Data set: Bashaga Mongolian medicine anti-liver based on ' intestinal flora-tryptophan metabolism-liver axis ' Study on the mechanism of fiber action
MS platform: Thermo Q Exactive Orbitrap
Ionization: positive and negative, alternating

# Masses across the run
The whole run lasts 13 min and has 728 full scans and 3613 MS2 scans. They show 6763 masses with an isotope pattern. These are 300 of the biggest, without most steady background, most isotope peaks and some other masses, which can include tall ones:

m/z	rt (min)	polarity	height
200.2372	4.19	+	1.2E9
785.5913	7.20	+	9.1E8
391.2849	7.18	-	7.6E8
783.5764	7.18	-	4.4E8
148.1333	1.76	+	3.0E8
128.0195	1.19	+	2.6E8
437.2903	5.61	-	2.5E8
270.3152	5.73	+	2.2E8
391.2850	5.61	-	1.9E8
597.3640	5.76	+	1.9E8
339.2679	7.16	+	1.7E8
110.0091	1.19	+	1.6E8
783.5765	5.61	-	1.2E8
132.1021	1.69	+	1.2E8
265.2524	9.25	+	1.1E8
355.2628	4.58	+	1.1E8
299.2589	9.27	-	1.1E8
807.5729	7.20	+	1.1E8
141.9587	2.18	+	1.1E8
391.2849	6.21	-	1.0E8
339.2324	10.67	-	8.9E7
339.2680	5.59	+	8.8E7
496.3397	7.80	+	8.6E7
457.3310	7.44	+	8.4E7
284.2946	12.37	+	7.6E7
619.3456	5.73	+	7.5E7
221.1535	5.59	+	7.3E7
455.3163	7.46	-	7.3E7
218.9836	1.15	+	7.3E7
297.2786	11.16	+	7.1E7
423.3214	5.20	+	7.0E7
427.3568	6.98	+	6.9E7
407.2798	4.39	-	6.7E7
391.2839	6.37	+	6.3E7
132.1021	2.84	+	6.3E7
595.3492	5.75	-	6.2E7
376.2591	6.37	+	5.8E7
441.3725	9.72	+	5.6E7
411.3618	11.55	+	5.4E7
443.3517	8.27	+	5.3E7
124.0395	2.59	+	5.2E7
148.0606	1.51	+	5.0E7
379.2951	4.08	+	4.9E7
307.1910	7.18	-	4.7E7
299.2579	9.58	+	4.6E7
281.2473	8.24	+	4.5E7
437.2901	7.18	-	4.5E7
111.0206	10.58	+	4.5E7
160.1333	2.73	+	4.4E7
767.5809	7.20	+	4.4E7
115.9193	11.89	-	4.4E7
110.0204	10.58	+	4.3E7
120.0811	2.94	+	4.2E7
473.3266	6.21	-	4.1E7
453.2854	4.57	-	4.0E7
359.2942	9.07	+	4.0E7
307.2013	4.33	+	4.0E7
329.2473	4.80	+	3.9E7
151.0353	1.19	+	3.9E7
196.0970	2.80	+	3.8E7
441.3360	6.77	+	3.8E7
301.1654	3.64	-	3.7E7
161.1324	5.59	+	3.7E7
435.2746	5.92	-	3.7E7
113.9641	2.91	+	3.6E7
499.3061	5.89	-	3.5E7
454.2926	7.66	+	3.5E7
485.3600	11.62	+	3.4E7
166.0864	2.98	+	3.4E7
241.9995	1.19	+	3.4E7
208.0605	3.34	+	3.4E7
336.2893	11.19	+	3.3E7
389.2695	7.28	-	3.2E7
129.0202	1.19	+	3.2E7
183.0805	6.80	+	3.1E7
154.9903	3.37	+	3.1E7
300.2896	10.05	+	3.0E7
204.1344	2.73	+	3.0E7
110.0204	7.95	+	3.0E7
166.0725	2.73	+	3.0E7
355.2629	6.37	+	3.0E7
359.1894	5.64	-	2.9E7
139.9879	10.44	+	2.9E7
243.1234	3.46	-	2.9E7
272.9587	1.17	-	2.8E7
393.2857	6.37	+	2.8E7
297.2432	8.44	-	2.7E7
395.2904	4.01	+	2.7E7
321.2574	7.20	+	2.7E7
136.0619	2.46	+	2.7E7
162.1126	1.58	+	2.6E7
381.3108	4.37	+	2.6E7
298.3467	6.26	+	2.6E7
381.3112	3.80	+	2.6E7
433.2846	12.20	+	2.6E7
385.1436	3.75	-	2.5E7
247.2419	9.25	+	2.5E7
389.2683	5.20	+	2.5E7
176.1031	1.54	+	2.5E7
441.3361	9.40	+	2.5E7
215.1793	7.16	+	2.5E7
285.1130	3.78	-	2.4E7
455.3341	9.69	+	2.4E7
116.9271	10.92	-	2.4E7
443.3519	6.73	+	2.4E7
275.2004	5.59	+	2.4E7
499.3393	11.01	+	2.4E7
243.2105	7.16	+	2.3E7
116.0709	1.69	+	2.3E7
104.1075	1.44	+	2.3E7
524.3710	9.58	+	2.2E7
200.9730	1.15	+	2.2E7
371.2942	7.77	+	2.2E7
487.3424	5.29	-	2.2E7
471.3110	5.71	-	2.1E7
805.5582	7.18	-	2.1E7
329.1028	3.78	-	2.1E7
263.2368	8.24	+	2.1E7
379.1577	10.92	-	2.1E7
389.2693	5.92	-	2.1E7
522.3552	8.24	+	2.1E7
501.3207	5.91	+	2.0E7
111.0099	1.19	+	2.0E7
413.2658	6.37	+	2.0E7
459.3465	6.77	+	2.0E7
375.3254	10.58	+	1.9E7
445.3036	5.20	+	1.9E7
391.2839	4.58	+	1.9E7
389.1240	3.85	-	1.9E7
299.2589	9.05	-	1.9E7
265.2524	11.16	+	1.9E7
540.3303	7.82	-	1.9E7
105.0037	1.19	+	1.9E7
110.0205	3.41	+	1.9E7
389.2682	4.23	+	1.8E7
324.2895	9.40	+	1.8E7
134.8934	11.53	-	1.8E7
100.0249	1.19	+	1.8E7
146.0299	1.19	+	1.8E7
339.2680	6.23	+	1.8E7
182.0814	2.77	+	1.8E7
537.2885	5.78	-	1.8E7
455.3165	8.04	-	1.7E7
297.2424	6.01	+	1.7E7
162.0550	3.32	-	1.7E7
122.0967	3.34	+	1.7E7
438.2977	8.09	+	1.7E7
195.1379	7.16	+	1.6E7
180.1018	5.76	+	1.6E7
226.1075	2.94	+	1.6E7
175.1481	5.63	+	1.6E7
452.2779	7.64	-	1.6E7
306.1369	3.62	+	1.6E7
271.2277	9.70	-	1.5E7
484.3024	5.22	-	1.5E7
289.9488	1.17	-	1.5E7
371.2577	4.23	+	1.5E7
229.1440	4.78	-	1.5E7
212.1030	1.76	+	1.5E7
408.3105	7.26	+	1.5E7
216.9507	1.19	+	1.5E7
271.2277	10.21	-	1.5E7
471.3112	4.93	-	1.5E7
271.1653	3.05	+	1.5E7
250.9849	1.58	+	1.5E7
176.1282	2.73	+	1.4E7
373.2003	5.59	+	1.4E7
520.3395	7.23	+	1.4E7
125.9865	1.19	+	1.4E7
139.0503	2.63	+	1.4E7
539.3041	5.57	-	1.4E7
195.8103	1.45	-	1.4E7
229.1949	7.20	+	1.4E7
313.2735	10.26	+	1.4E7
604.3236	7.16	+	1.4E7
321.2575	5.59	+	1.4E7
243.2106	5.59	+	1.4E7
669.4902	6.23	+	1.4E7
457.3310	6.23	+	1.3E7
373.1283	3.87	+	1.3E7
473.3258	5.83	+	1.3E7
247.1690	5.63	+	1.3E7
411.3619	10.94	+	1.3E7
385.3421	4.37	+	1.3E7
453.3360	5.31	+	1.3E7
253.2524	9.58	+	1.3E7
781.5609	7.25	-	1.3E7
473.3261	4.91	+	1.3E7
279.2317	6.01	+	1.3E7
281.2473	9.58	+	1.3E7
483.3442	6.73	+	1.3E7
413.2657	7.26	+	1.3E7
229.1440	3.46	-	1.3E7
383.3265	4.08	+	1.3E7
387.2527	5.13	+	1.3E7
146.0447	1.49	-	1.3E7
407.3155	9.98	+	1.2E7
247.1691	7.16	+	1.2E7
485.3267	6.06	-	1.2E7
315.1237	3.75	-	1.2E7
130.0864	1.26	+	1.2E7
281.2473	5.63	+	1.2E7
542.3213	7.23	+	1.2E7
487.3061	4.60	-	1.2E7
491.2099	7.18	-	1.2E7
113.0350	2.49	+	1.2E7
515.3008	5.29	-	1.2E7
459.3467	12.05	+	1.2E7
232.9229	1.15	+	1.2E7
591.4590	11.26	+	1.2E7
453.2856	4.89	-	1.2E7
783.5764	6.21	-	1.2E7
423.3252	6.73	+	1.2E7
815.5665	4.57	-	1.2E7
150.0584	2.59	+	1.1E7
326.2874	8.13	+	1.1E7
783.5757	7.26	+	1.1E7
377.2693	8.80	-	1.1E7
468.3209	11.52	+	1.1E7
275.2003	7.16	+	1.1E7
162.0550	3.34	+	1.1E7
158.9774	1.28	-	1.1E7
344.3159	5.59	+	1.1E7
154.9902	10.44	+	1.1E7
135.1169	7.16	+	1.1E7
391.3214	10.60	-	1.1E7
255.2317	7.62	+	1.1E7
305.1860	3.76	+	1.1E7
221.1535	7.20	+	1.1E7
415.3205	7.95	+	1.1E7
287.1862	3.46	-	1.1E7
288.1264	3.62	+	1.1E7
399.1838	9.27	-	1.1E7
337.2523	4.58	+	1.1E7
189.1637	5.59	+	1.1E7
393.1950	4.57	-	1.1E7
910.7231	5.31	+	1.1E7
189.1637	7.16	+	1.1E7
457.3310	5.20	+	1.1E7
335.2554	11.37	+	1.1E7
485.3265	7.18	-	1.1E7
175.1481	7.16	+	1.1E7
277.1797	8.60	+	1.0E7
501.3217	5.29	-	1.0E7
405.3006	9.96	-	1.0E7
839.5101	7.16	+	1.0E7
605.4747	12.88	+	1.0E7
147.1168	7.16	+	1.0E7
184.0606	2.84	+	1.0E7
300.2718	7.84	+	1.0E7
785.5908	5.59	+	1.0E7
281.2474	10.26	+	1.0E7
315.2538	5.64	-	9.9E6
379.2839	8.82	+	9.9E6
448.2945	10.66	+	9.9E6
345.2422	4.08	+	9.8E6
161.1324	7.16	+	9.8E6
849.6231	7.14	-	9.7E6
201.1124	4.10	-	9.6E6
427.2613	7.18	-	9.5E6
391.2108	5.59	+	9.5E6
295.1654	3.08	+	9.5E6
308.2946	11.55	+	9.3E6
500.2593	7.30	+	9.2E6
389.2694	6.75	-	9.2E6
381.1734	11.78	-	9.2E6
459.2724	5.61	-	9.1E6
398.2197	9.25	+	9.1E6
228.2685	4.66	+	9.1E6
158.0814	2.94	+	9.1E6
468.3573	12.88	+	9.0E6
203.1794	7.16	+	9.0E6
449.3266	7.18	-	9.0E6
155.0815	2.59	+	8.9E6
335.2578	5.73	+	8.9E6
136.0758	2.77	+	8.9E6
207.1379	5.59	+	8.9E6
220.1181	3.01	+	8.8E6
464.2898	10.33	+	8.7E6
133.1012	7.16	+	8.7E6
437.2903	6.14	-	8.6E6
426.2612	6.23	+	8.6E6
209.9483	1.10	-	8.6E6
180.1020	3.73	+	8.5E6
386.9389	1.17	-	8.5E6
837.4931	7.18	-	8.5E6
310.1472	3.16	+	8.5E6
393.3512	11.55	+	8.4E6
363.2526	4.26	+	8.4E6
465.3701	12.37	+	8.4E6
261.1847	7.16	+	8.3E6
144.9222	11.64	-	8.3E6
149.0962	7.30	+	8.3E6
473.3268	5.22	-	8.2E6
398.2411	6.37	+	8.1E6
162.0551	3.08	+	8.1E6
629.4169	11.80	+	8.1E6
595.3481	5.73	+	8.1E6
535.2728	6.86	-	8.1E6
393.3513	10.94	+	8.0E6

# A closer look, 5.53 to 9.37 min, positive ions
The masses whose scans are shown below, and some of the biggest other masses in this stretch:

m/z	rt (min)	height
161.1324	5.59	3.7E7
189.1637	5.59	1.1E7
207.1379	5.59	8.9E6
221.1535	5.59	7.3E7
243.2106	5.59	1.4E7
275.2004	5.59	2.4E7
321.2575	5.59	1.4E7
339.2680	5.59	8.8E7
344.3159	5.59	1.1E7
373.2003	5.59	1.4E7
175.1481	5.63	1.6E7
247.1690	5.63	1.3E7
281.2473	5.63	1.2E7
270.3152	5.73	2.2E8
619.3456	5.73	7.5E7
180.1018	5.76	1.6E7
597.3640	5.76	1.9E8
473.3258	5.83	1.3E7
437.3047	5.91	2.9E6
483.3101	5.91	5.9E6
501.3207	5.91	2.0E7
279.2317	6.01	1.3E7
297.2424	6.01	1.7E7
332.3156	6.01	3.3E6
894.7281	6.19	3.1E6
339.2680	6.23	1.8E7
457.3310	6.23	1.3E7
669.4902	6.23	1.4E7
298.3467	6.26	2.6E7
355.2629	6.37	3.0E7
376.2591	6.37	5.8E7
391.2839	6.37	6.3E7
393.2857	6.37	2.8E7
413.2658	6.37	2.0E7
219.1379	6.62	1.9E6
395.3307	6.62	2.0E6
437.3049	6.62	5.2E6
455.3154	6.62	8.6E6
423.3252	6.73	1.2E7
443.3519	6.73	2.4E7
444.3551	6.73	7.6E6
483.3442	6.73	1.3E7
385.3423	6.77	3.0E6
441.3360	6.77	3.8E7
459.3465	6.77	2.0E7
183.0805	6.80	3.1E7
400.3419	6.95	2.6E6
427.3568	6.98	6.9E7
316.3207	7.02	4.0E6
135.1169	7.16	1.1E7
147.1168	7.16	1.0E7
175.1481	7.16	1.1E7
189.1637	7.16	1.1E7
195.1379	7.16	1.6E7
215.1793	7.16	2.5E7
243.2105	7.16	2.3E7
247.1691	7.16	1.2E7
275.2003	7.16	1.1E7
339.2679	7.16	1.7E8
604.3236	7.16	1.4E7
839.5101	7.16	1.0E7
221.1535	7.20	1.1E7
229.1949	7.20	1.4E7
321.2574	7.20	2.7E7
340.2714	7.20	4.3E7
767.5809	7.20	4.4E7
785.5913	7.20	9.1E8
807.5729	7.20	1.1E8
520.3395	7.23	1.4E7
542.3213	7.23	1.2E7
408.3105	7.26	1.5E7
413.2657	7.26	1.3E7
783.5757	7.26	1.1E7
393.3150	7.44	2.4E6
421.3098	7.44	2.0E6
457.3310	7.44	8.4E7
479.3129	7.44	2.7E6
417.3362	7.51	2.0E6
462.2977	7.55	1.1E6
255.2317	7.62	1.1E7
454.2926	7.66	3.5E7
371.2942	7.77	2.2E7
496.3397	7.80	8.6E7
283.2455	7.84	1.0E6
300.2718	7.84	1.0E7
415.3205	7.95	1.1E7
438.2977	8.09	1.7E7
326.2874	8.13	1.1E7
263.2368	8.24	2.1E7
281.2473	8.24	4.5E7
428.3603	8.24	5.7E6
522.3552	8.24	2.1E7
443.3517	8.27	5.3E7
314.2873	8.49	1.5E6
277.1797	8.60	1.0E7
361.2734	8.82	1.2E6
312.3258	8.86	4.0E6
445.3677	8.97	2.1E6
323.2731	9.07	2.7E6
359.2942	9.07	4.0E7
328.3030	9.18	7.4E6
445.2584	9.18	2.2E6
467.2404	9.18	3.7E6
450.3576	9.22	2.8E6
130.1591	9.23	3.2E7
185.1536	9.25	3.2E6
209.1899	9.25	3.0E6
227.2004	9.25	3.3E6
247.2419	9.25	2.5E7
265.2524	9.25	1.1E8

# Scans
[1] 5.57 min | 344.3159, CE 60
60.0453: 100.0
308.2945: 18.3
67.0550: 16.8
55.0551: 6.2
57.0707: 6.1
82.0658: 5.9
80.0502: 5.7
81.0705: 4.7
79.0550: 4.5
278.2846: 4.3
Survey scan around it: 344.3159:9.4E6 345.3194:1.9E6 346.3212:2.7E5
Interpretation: Ion C20H42NO3+, likely [M+H]+ of C20H41NO3; structure open.
Peak assignments:
- 278.2846 C19H36N+
- 82.0658 C5H8N+
- 81.0705 C6H9+
- 80.0502 C5H6N+
- 79.0550 C6H7+
- 67.0550 C5H7+
- 60.0453 C2H6NO+
- 57.0707 C4H9+
- 55.0551 C4H7+

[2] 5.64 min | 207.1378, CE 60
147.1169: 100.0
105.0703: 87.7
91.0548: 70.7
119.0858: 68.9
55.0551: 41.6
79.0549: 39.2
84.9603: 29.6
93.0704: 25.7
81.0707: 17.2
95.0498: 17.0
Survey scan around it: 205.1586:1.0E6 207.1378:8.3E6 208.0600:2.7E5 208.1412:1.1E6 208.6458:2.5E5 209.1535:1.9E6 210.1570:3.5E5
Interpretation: The ion is C13H19O2+.
Peak assignments:
- 147.1169 C11H15+ (loss of C2H4O2)
- 119.0858 C9H11+ (loss of C4H8O2)
- 105.0703 C8H9+ (loss of C5H10O2)
- 95.0498 C6H7O+ (loss of C7H12O)
- 93.0704 C7H9+ (loss of C6H10O2)
- 91.0548 C7H7+ (loss of C6H12O2)
- 81.0707 C6H9+ (loss of C7H10O2)
- 79.0549 C6H7+ (loss of C7H12O2)
- 55.0551 C4H7+ (loss of C9H12O2)

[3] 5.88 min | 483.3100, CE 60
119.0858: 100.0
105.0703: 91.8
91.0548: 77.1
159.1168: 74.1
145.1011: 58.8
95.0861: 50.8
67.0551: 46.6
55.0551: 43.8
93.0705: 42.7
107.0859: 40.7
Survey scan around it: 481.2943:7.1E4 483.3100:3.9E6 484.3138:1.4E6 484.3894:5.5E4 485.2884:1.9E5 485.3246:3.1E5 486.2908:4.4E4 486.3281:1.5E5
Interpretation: The ion is C30H43O5+.
Peak assignments:
- 159.1168 C12H15+
- 145.1011 C11H13+
- 119.0858 C9H11+
- 107.0859 C8H11+
- 105.0703 C8H9+
- 95.0861 C7H11+
- 93.0705 C7H9+
- 91.0548 C7H7+
- 67.0551 C5H7+
- 55.0551 C4H7+

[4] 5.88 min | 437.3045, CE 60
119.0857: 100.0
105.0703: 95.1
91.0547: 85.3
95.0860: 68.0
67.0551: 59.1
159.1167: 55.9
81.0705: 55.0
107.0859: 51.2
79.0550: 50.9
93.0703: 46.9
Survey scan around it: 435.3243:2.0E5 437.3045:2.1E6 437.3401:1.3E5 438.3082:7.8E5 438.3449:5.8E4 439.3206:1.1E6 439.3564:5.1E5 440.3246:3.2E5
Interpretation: The ion is C29H41O3+.
Peak assignments:
- 159.1167 C12H15+
- 119.0857 C9H11+
- 107.0859 C8H11+
- 105.0703 C8H9+
- 95.0860 C7H11+
- 93.0703 C7H9+
- 91.0547 C7H7+
- 81.0705 C6H9+
- 79.0550 C6H7+
- 67.0551 C5H7+

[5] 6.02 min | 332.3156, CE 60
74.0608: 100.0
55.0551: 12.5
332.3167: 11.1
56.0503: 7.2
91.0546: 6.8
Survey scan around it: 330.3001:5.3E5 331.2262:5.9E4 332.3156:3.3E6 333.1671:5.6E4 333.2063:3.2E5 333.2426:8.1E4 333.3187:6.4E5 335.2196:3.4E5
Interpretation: Ion C19H42NO3+, likely [M+H]+ of C19H41NO3; structure open.
Peak assignments:
- 332.3167 C19H42NO3+ precursor
- 91.0546 C7H7+
- 74.0608 C3H8NO+
- 56.0503 C3H6N+
- 55.0551 C4H7+

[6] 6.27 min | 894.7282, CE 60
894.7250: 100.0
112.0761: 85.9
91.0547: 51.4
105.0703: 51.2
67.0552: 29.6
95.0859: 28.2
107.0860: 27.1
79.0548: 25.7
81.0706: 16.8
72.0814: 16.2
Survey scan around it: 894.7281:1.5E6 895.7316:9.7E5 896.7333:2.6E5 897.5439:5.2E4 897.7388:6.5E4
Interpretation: Fragments with one fitting formula: 112.0761 C6H10NO+, 107.0860 C8H11+, 105.0703 C8H9+, 95.0859 C7H11+, 91.0547 C7H7+, 81.0706 C6H9+, 79.0548 C6H7+, 72.0814 C4H10N+. Commonly read as 91.0547 (benzyl or tropylium), though other structures fit. No confident formula. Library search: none.

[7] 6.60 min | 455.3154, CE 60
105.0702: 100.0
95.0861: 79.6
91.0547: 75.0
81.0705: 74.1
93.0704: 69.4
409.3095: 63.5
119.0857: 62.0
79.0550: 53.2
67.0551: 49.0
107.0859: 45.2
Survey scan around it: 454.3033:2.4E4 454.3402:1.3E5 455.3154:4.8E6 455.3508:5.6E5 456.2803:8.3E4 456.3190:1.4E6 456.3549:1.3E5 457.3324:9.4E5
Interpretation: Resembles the [M+H]+ spectrum of Bufalin (CC12CCC(O)CC1CCC1C2CCC2(C)C(c3ccc(=O)oc3)CCC12O, m/z 387.2530); the precursor differs by +C5H8. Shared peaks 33, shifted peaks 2. So [M+H]+ of C29H42O4. The scaffold is a hypothesis.
Peak assignments:
- 119.0857 C9H11+
- 107.0859 C8H11+
- 105.0702 C8H9+
- 95.0861 C7H11+
- 93.0704 C7H9+
- 91.0547 C7H7+
- 81.0705 C6H9+
- 79.0550 C6H7+
- 67.0551 C5H7+

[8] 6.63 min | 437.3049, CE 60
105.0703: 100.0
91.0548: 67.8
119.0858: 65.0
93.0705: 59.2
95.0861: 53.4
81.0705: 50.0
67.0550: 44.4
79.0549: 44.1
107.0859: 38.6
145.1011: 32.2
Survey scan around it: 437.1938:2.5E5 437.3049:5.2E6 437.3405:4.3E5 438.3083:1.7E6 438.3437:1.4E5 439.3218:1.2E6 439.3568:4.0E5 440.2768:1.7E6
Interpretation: Level 3: related to the [M+H-H2O]+ ion of enoxolone, CC1(C(=O)O)CCC2(C)CCC3(C)C(=CC(=O)C4C5(C)CCC(O)C(C)(C)C5CCC43C)C2C1, with -CH4 (-16.0313 Da). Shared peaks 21, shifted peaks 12. Ion formula C29H41O3+. Treat the relationship as a lead only.
Peak assignments:
- 145.1011 C11H13+
- 119.0858 C9H11+
- 107.0859 C8H11+
- 105.0703 C8H9+
- 95.0861 C7H11+
- 93.0705 C7H9+
- 91.0548 C7H7+
- 81.0705 C6H9+
- 79.0549 C6H7+
- 67.0550 C5H7+

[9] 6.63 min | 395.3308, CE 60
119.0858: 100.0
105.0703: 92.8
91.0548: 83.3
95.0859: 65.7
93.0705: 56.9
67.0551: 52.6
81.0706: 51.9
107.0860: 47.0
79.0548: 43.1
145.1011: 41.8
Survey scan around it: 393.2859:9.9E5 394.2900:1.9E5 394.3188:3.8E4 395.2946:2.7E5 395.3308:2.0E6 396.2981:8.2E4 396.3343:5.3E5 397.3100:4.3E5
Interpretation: The ion is C28H43O+.
Peak assignments:
- 145.1011 C11H13+
- 119.0858 C9H11+
- 107.0860 C8H11+
- 105.0703 C8H9+
- 95.0859 C7H11+
- 93.0705 C7H9+
- 91.0548 C7H7+
- 81.0706 C6H9+
- 79.0548 C6H7+
- 67.0551 C5H7+

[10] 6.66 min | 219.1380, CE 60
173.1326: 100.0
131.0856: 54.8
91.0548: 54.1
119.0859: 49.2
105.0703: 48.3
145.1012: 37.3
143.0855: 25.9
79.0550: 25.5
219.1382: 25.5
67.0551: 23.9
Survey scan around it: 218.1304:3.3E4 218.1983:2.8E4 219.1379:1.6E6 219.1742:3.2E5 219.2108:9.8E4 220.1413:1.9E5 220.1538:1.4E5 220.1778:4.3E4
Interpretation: The ion is C14H19O2+.
Peak assignments:
- 219.1382 C14H19O2+ precursor
- 173.1326 C13H17+ (loss of CH2O2)
- 145.1012 C11H13+ (loss of C3H6O2)
- 143.0855 C11H11+ (loss of C3H8O2)
- 131.0856 C10H11+ (loss of C4H8O2)
- 119.0859 C9H11+ (loss of C5H8O2)
- 105.0703 C8H9+ (loss of C6H10O2)
- 91.0548 C7H7+ (loss of C7H12O2)
- 79.0550 C6H7+ (loss of C8H12O2)
- 67.0551 C5H7+ (loss of C9H12O2)

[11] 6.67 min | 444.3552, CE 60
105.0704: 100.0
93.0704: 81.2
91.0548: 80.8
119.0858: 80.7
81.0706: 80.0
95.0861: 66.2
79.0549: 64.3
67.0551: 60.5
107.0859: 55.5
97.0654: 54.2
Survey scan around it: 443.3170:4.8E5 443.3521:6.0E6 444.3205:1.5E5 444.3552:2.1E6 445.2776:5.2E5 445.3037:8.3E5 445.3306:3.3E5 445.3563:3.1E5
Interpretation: The ion is C29H47O3+. What was isolated is the M+1 isotope of that ion.

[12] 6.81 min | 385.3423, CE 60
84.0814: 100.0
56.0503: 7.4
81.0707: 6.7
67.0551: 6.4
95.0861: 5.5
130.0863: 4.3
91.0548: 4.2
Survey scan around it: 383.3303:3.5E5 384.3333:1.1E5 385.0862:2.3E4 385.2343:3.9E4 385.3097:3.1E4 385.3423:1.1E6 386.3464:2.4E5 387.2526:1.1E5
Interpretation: [M+H]+ of C22H44N2O3. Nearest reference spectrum Lys-C16:0, CCCCCCCCCCCCCCCC(=O)NC(CCCCN)C(=O)O; the fit is partial, so an isomer is as likely. The spectrum does not place double bonds or branches. Belongs to Carboxylic acids and derivatives.
Peak assignments:
- 130.0863 C6H12NO2+
- 95.0861 C7H11+
- 84.0814 C5H10N+
- 81.0707 C6H9+
- 67.0551 C5H7+
- 56.0503 C3H6N+

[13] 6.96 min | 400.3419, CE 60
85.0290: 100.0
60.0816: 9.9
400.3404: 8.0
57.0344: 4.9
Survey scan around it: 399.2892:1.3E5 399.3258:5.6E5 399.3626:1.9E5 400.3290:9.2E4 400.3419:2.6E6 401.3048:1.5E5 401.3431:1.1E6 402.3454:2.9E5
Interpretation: The ion is C23H46NO4+. Likely class: Fatty Acyls.
Peak assignments:
- 400.3404 C23H46NO4+ precursor
- 85.0290 C4H5O2+
- 60.0816 C3H10N+
- 57.0344 C3H5O+

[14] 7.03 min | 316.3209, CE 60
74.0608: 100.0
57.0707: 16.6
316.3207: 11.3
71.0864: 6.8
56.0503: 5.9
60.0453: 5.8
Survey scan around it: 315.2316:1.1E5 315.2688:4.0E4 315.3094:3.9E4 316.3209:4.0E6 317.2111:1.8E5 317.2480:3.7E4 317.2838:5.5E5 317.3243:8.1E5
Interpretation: Ion C19H42NO2+, likely [M+H]+ of C19H41NO2; structure open.
Peak assignments:
- 316.3207 C19H42NO2+ precursor
- 74.0608 C3H8NO+
- 71.0864 C5H11+
- 60.0453 C2H6NO+
- 57.0707 C4H9+
- 56.0503 C3H6N+

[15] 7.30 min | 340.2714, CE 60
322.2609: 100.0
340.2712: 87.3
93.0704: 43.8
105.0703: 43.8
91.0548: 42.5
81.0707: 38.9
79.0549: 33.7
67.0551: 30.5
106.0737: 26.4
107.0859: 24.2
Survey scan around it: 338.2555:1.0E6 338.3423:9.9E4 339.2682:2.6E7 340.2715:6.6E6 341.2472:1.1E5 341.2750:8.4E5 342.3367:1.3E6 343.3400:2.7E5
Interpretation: The ion is C24H35O+. What was isolated is the M+1 isotope of that ion.

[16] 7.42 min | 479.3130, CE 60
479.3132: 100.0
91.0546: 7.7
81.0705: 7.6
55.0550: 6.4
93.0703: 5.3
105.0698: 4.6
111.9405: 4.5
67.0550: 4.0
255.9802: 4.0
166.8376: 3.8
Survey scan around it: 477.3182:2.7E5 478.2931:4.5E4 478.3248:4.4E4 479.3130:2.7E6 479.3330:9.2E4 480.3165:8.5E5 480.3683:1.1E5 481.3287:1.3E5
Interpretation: Ion formula probably C29H44NaO4+. This ion alone may not settle the call.
Peak assignments:
- 479.3132 C29H44NaO4+ precursor
- 105.0698 C8H9+
- 93.0703 C7H9+
- 91.0546 C7H7+
- 81.0705 C6H9+
- 67.0550 C5H7+
- 55.0550 C4H7+

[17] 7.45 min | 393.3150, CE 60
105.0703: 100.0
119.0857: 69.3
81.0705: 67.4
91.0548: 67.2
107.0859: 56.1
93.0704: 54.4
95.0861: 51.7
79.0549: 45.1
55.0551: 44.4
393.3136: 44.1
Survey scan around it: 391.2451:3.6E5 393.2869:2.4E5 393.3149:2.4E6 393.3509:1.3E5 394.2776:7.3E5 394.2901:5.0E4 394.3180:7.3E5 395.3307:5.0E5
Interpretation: Ion formula probably C28H41O+.
Peak assignments:
- 393.3136 C28H41O+ precursor
- 119.0857 C9H11+
- 107.0859 C8H11+
- 105.0703 C8H9+
- 95.0861 C7H11+
- 93.0704 C7H9+
- 91.0548 C7H7+
- 81.0705 C6H9+
- 79.0549 C6H7+
- 55.0551 C4H7+

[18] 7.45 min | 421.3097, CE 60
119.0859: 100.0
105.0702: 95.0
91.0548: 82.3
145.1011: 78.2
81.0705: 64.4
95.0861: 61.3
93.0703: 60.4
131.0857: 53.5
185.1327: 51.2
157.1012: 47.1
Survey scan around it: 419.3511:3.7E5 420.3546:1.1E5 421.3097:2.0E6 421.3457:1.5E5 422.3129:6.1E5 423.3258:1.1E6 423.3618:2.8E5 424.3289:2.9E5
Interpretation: Ion formula probably C29H41O2+.
Peak assignments:
- 185.1327 C14H17+
- 157.1012 C12H13+
- 145.1011 C11H13+
- 131.0857 C10H11+
- 119.0859 C9H11+
- 105.0702 C8H9+
- 95.0861 C7H11+
- 93.0703 C7H9+
- 91.0548 C7H7+
- 81.0705 C6H9+

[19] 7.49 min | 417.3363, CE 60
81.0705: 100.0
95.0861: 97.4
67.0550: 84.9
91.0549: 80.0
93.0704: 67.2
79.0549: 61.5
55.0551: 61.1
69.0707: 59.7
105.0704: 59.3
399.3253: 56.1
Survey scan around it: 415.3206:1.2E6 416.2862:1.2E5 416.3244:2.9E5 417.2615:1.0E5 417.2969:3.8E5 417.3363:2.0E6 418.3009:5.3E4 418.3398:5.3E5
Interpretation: The ion is C27H45O3+.
Peak assignments:
- 105.0704 C8H9+
- 95.0861 C7H11+
- 93.0704 C7H9+
- 91.0549 C7H7+
- 81.0705 C6H9+
- 79.0549 C6H7+
- 69.0707 C5H9+
- 67.0550 C5H7+
- 55.0551 C4H7+

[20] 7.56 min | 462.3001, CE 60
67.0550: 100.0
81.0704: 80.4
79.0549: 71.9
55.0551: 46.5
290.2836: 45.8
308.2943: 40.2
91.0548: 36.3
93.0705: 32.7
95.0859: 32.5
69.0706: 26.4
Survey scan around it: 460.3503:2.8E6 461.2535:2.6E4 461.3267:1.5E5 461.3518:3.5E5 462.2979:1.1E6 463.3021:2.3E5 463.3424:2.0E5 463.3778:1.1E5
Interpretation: Candidate ion formulas, none certain: C30H40NO3+, score 0.79. Top candidate: [M+H]+ of C30H39NO3. Under C30H40NO3+: fragments: 95.0859 C7H11+, 93.0705 C7H9+, 91.0548 C7H7+, 81.0704 C6H9+, 79.0549 C6H7+, 69.0706 C5H9+, 67.0550 C5H7+, 55.0551 C4H7+. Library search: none.

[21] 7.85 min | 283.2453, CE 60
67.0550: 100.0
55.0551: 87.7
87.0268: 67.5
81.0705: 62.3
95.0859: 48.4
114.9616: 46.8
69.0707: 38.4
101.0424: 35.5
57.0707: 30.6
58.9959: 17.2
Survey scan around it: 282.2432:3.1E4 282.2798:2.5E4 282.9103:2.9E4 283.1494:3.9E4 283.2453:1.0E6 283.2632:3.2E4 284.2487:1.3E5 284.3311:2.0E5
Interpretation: Fragments with one fitting formula: 95.0859 C7H11+, 81.0705 C6H9+. No confident formula. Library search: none.

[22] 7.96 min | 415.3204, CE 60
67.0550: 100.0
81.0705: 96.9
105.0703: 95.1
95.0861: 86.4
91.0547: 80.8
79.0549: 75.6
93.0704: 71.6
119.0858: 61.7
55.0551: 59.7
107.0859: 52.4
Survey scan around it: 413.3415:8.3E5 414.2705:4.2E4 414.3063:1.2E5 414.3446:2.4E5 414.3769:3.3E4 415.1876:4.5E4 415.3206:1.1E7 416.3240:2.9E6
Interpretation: Fragments with one fitting formula: 119.0858 C9H11+, 107.0859 C8H11+, 105.0703 C8H9+, 95.0861 C7H11+, 93.0704 C7H9+, 91.0547 C7H7+, 81.0705 C6H9+, 79.0549 C6H7+. Commonly read as 91.0547 (benzyl or tropylium), though other structures fit. No confident formula. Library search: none.

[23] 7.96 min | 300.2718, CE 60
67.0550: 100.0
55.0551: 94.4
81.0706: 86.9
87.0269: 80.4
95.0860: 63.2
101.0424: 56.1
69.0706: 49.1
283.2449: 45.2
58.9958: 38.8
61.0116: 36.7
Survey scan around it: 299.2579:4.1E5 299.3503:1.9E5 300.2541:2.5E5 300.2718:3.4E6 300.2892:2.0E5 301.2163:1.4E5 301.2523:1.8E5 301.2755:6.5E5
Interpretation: Ion C18H38NS+, likely [M+H]+ of C18H37NS; structure open.
Peak assignments:
- 101.0424 C5H9S+ (loss of C13H29N)
- 95.0860 C7H11+
- 87.0269 C4H7S+
- 81.0706 C6H9+
- 69.0706 C5H9+
- 67.0550 C5H7+
- 61.0116 C2H5S+
- 58.9958 C2H3S+
- 55.0551 C4H7+

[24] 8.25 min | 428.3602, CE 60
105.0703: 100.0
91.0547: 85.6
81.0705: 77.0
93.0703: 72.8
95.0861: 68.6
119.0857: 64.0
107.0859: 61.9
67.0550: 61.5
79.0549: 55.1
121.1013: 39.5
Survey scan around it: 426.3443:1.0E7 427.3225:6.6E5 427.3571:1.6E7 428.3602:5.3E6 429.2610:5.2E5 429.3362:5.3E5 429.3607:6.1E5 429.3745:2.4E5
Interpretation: The ion is C29H47O2+. What was isolated is the M+1 isotope of that ion.

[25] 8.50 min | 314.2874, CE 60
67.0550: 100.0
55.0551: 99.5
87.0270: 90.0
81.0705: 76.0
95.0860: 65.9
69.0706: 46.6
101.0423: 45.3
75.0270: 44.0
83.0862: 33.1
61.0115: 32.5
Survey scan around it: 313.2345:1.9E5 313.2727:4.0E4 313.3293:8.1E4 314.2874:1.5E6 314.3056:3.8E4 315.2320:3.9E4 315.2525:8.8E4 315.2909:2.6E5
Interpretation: Fragments with one fitting formula: 95.0860 C7H11+, 83.0862 C6H11+, 81.0705 C6H9+, 69.0706 C5H9+. No confident formula. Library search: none.

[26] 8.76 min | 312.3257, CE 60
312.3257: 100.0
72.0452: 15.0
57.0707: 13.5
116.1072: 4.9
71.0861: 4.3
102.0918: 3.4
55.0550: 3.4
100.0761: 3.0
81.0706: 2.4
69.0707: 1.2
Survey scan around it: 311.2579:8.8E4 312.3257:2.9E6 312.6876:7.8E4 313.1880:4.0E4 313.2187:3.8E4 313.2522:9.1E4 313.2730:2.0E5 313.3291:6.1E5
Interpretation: Ion C20H42NO+, likely [M+H]+ of C20H41NO; structure open. Likely class: Fatty Acyls.
Peak assignments:
- 312.3257 C20H42NO+ precursor
- 116.1072 C6H14NO+ (loss of C14H28)
- 102.0918 C5H12NO+
- 100.0761 C5H10NO+
- 81.0706 C6H9+
- 72.0452 C3H6NO+
- 71.0861 C5H11+
- 69.0707 C5H9+
- 57.0707 C4H9+
- 55.0550 C4H7+

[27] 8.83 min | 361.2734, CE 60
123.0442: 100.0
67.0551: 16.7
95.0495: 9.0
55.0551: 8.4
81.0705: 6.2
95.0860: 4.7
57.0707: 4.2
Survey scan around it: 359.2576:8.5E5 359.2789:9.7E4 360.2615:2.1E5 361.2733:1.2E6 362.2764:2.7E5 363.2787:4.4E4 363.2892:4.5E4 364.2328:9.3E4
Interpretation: The ion is C23H37O3+.
Peak assignments:
- 123.0442 C7H7O2+
- 95.0860 C7H11+
- 95.0495 C6H7O+
- 81.0705 C6H9+
- 67.0551 C5H7+
- 57.0707 C4H9+
- 55.0551 C4H7+

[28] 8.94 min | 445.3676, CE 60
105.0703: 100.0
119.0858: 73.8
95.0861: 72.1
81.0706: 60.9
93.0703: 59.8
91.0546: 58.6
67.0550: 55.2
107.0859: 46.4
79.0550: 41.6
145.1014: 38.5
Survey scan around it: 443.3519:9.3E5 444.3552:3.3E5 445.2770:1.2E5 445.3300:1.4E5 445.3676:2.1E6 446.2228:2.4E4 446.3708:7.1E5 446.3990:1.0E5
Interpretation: Level 3: related to the [M+H-H2O]+ ion of Panaxatriol, CC1(C)CCCC(C)(C2CCC3(C)C2C(O)CC2C4(C)CCC(O)C(C)(C)C4C(O)CC23C)O1, with -CH2 (-14.0157 Da). 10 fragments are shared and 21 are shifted. That gives C29H49O3+. The link is tentative.
Peak assignments:
- 145.1014 C11H13+
- 119.0858 C9H11+
- 107.0859 C8H11+
- 105.0703 C8H9+
- 95.0861 C7H11+
- 93.0703 C7H9+
- 91.0546 C7H7+
- 81.0706 C6H9+
- 79.0550 C6H7+
- 67.0550 C5H7+

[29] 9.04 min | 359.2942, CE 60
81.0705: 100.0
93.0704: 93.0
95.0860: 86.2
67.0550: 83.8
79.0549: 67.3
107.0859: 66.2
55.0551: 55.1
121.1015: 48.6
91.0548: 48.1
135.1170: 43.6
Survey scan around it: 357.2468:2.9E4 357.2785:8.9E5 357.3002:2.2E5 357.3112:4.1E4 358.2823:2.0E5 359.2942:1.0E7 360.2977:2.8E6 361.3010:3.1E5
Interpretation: A weak lead: FA 22:4;O ethyl ester, C24H40O3, [M+H-H2O]+.
Peak assignments:
- 135.1170 C10H15+
- 121.1015 C9H13+
- 107.0859 C8H11+
- 95.0860 C7H11+
- 93.0704 C7H9+
- 91.0548 C7H7+
- 81.0705 C6H9+
- 79.0549 C6H7+
- 67.0550 C5H7+
- 55.0551 C4H7+

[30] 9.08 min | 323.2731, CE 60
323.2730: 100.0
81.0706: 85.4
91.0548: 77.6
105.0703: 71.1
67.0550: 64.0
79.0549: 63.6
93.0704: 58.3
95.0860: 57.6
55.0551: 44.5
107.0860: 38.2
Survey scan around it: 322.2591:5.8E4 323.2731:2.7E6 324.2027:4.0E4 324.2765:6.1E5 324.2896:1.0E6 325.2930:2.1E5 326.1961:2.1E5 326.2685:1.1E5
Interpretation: The ion is C24H35+. This ion alone may not settle the call.
Peak assignments:
- 323.2730 C24H35+ precursor
- 107.0860 C8H11+
- 105.0703 C8H9+
- 95.0860 C7H11+
- 93.0704 C7H9+
- 91.0548 C7H7+
- 81.0706 C6H9+
- 79.0549 C6H7+
- 67.0550 C5H7+
- 55.0551 C4H7+

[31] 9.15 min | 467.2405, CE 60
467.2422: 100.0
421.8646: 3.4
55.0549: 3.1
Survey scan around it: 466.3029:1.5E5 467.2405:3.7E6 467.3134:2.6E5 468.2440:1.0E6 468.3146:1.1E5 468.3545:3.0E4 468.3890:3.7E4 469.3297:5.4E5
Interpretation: The ion is C26H36NaO6+. This ion alone may not settle the call.

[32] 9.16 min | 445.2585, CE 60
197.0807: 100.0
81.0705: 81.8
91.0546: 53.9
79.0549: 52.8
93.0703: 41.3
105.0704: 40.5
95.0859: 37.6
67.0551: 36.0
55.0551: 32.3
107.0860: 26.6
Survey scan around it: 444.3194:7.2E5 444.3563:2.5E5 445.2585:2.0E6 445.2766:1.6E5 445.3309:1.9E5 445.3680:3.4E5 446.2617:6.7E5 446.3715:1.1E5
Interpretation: The ion is C26H37O6+.
Peak assignments:
- 197.0807 C10H13O4+
- 107.0860 C8H11+
- 105.0704 C8H9+
- 95.0859 C7H11+
- 93.0703 C7H9+
- 91.0546 C7H7+
- 81.0705 C6H9+
- 79.0549 C6H7+
- 67.0551 C5H7+
- 55.0551 C4H7+

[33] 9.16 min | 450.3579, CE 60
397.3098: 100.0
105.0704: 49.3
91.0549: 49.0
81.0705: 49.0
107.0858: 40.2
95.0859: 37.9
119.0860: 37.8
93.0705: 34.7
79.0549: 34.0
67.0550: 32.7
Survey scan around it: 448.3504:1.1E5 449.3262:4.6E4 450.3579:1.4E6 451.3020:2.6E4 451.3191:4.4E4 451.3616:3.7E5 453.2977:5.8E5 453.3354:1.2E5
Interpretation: The ion is C27H48NO4+. Likely class: Steroids and steroid derivatives.
Peak assignments:
- 119.0860 C9H11+
- 107.0858 C8H11+
- 105.0704 C8H9+
- 95.0859 C7H11+
- 93.0705 C7H9+
- 91.0549 C7H7+
- 81.0705 C6H9+
- 79.0549 C6H7+
- 67.0550 C5H7+

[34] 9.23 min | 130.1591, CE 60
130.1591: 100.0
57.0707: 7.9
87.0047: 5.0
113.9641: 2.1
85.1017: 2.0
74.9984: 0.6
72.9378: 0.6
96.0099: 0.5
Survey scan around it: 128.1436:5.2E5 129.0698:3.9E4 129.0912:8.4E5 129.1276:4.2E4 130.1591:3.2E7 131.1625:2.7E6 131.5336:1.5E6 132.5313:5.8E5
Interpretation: Ion formula probably C8H20N+.
Peak assignments:
- 130.1591 C8H20N+ precursor
- 85.1017 C6H13+ (loss of C2H7N)
- 57.0707 C4H9+ (loss of C4H11N)

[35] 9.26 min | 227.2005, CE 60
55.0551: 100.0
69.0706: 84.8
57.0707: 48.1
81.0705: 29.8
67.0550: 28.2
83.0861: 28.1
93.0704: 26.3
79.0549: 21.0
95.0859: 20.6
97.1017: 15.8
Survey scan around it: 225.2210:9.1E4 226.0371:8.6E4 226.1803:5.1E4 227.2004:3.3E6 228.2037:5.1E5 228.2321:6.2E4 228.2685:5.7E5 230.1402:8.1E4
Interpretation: The ion is C14H27O2+. Likely class: Fatty Acyls.
Peak assignments:
- 97.1017 C7H13+ (loss of C7H14O2)
- 95.0859 C7H11+ (loss of C7H16O2)
- 93.0704 C7H9+
- 83.0861 C6H11+ (loss of C8H16O2)
- 81.0705 C6H9+ (loss of C8H18O2)
- 79.0549 C6H7+
- 69.0706 C5H9+ (loss of C9H18O2)
- 67.0550 C5H7+ (loss of C9H20O2)
- 57.0707 C4H9+ (loss of C10H18O2)
- 55.0551 C4H7+ (loss of C10H20O2)

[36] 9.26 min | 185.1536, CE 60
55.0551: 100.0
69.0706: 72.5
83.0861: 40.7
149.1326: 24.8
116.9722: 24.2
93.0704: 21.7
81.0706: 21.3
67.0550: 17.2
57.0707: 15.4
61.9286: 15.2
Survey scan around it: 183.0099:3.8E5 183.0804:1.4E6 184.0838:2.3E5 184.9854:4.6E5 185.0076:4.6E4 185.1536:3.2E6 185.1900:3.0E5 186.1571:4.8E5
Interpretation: Ion C11H21O2+, likely [M+H]+ of C11H20O2; structure open.
Peak assignments:
- 149.1326 C11H17+ (loss of 2 H2O)
- 93.0704 C7H9+
- 83.0861 C6H11+ (loss of C5H10O2)
- 81.0706 C6H9+ (loss of C5H12O2)
- 69.0706 C5H9+ (loss of C6H12O2)
- 67.0550 C5H7+ (loss of C6H14O2)
- 57.0707 C4H9+ (loss of C7H12O2)
- 55.0551 C4H7+ (loss of C7H14O2)

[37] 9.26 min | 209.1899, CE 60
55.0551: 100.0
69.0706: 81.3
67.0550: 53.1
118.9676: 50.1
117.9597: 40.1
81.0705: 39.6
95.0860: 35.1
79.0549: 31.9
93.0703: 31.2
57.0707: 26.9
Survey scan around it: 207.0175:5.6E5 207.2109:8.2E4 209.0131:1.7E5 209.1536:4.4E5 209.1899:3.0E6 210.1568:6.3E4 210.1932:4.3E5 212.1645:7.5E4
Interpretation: The ion is C14H25O+.
Peak assignments:
- 95.0860 C7H11+ (loss of C7H14O)
- 93.0703 C7H9+ (loss of C7H16O)
- 81.0705 C6H9+ (loss of C8H16O)
- 79.0549 C6H7+ (loss of C8H18O)
- 69.0706 C5H9+ (loss of C9H16O)
- 67.0550 C5H7+ (loss of C9H18O)
- 57.0707 C4H9+ (loss of C10H16O)
- 55.0551 C4H7+ (loss of C10H18O)

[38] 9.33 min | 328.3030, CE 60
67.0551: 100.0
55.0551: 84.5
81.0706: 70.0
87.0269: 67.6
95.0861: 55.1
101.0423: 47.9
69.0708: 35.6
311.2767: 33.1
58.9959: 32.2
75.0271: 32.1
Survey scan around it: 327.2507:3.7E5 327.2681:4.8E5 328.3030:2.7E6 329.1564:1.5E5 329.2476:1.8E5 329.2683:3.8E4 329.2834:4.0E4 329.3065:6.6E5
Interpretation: The ion is C20H42NS+.
Peak assignments:
- 101.0423 C5H9S+
- 95.0861 C7H11+
- 87.0269 C4H7S+
- 81.0706 C6H9+
- 75.0271 C3H7S+
- 69.0708 C5H9+
- 67.0551 C5H7+
- 58.9959 C2H3S+
- 55.0551 C4H7+

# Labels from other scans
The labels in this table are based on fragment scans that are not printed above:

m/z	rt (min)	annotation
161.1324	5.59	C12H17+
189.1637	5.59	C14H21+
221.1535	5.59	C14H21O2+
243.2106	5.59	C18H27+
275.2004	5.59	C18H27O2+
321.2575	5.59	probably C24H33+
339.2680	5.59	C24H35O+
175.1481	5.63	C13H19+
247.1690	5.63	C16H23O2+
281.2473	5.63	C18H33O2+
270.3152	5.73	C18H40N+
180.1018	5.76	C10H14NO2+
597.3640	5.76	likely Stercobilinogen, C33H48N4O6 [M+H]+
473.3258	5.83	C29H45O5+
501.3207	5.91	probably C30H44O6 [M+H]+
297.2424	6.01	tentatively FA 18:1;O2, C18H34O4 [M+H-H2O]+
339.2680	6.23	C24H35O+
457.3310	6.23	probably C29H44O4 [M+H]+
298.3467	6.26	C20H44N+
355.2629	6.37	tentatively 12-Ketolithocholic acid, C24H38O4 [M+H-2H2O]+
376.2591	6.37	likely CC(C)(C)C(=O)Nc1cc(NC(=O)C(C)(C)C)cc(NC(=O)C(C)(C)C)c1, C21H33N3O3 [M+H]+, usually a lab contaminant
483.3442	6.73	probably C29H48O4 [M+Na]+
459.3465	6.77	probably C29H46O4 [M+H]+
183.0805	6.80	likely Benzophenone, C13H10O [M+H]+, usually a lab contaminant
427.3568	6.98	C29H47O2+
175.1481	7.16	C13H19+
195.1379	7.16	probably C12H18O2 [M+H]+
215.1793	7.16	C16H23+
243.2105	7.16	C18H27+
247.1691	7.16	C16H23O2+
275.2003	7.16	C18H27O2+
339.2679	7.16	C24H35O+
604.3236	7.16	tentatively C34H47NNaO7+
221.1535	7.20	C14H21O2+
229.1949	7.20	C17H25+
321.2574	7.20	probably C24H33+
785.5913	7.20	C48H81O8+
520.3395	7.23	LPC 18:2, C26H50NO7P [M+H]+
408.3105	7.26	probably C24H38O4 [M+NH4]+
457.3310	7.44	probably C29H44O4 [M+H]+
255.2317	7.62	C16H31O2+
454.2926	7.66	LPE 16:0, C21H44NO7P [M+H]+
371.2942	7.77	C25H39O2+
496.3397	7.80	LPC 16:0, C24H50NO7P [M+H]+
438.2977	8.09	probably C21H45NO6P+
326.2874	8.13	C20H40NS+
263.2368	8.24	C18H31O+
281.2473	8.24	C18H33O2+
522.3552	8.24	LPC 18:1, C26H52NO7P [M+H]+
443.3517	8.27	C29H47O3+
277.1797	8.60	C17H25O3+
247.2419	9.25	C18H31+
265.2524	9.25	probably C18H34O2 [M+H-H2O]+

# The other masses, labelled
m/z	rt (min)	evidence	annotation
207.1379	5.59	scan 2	C13H19O2+
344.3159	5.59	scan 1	probably C20H41NO3 [M+H]+
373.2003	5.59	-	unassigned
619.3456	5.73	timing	probably [M+Na]+ of the molecule that gives 597.3640 (likely Stercobilinogen)
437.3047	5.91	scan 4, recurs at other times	C29H41O3+ (perhaps background, or a peak's tail)
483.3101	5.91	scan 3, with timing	probably [M+H-H2O]+ of the molecule that gives 501.3207 (C30H44O6)
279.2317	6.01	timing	probably [M+H-2H2O]+ of the molecule that gives 297.2424 (tentatively FA 18:1;O2)
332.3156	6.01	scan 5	probably C19H41NO3 [M+H]+
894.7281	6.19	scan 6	unassigned
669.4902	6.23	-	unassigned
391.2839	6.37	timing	probably [M+H]+ of the molecule that gives 355.2629 (tentatively 12-Ketolithocholic acid)
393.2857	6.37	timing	probably [M+NH4]+ of the molecule that gives 376.2591 (C21H33N3O3), usually a lab contaminant
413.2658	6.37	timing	probably [M+Na]+ of the molecule that gives 355.2629 (tentatively 12-Ketolithocholic acid)
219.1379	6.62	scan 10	C14H19O2+
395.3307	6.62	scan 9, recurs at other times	C28H43O+ (perhaps background, or a peak's tail)
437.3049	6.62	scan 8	C29H41O3+
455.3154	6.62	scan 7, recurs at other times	probably C29H42O4 [M+H]+ (perhaps background, or a peak's tail)
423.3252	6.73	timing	probably [M+H-2H2O]+ of the molecule that gives 459.3465 (C29H46O4)
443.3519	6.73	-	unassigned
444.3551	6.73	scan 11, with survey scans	probably an isotope peak of 443.3519
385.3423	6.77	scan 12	tentatively Lys-C16:0 or an isomer, C22H44N2O3 [M+H]+
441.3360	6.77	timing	probably [M+H-H2O]+ of the molecule that gives 459.3465 (C29H46O4)
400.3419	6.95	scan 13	C23H46NO4+
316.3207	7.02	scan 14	probably C19H41NO2 [M+H]+
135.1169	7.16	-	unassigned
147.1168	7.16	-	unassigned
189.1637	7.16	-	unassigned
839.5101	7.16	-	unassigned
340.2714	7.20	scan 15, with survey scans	probably an isotope peak of 339.2679
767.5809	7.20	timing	probably [M+H-H2O]+ of the molecule that gives 785.5913 (C48H80O8)
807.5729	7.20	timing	probably [M+Na]+ of the molecule that gives 785.5913 (C48H80O8)
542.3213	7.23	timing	probably [M+Na]+ of the molecule that gives 520.3395 (LPC 18:2)
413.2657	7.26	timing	probably [M+Na]+ of the molecule that gives 408.3105 (C24H38O4)
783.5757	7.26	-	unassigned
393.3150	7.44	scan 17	tentatively C28H41O+
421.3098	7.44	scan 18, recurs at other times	tentatively C29H41O2+ (perhaps background, or a peak's tail)
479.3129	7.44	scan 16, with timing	probably [M+Na]+ of the molecule that gives 457.3310 (C29H44O4)
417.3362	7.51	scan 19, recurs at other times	C27H45O3+ (perhaps background, or a peak's tail)
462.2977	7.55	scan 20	unassigned
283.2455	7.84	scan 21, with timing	probably [M+H-NH3]+ of the molecule that gives 300.2718 (C18H37NS)
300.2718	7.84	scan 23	probably C18H37NS [M+H]+
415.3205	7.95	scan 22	unassigned
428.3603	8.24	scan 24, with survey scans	probably an isotope peak of 427.3571
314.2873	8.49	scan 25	unassigned
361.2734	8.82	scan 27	C23H37O3+
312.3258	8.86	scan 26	probably C20H41NO [M+H]+
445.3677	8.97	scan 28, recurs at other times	C29H49O3+ (perhaps background, or a peak's tail)
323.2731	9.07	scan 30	probably C24H35+
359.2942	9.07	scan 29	tentatively FA 22:4;O ethyl ester, C24H40O3 [M+H-H2O]+
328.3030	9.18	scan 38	C20H42NS+
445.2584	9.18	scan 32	C26H37O6+
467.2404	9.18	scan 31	probably C26H36NaO6+
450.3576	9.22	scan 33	C27H48NO4+
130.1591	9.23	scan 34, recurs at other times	tentatively C8H20N+ (perhaps background, or a peak's tail)
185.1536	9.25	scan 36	probably C11H20O2 [M+H]+
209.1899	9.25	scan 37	C14H25O+
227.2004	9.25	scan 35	C14H27O2+

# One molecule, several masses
- At 5.76 min, 2 masses probably come from one molecule, likely Stercobilinogen (C33H48N4O6): 597.3640 [M+H]+ and 619.3456 [M+Na]+.
- At 5.91 min, 2 masses probably come from one molecule, C30H44O6: 501.3207 [M+H]+ and 483.3101 [M+H-H2O]+.
- At 6.01 min, 2 masses probably come from one molecule, tentatively FA 18:1;O2 (C18H34O4): 297.2424 [M+H-H2O]+ and 279.2317 [M+H-2H2O]+.
- At 6.37 min, 2 masses probably come from one molecule, likely CC(C)(C)C(=O)Nc1cc(NC(=O)C(C)(C)C)cc(NC(=O)C(C)(C)C)c1 (C21H33N3O3), usually a lab contaminant: 376.2591 [M+H]+ and 393.2857 [M+NH4]+.
- At 6.37 min, 3 masses probably come from one molecule, tentatively 12-Ketolithocholic acid (C24H38O4): 355.2629 [M+H-2H2O]+, 391.2839 [M+H]+ and 413.2658 [M+Na]+.
- At 6.77 min, 3 masses probably come from one molecule, C29H46O4: 459.3465 [M+H]+, 441.3360 [M+H-H2O]+ and 423.3252 [M+H-2H2O]+.
- At 7.20 min, 3 masses probably come from one molecule, C48H80O8: 785.5913 [M+H]+, 807.5729 [M+Na]+ and 767.5809 [M+H-H2O]+.
- At 7.23 min, 2 masses probably come from one molecule, LPC 18:2 (C26H50NO7P): 520.3395 [M+H]+ and 542.3213 [M+Na]+.
- At 7.26 min, 2 masses probably come from one molecule, C24H38O4: 408.3105 [M+NH4]+ and 413.2657 [M+Na]+.
- At 7.44 min, 2 masses probably come from one molecule, C29H44O4: 457.3310 [M+H]+ and 479.3129 [M+Na]+.
- At 7.84 min, 2 masses probably come from one molecule, C18H37NS: 300.2718 [M+H]+ and 283.2455 [M+H-NH3]+.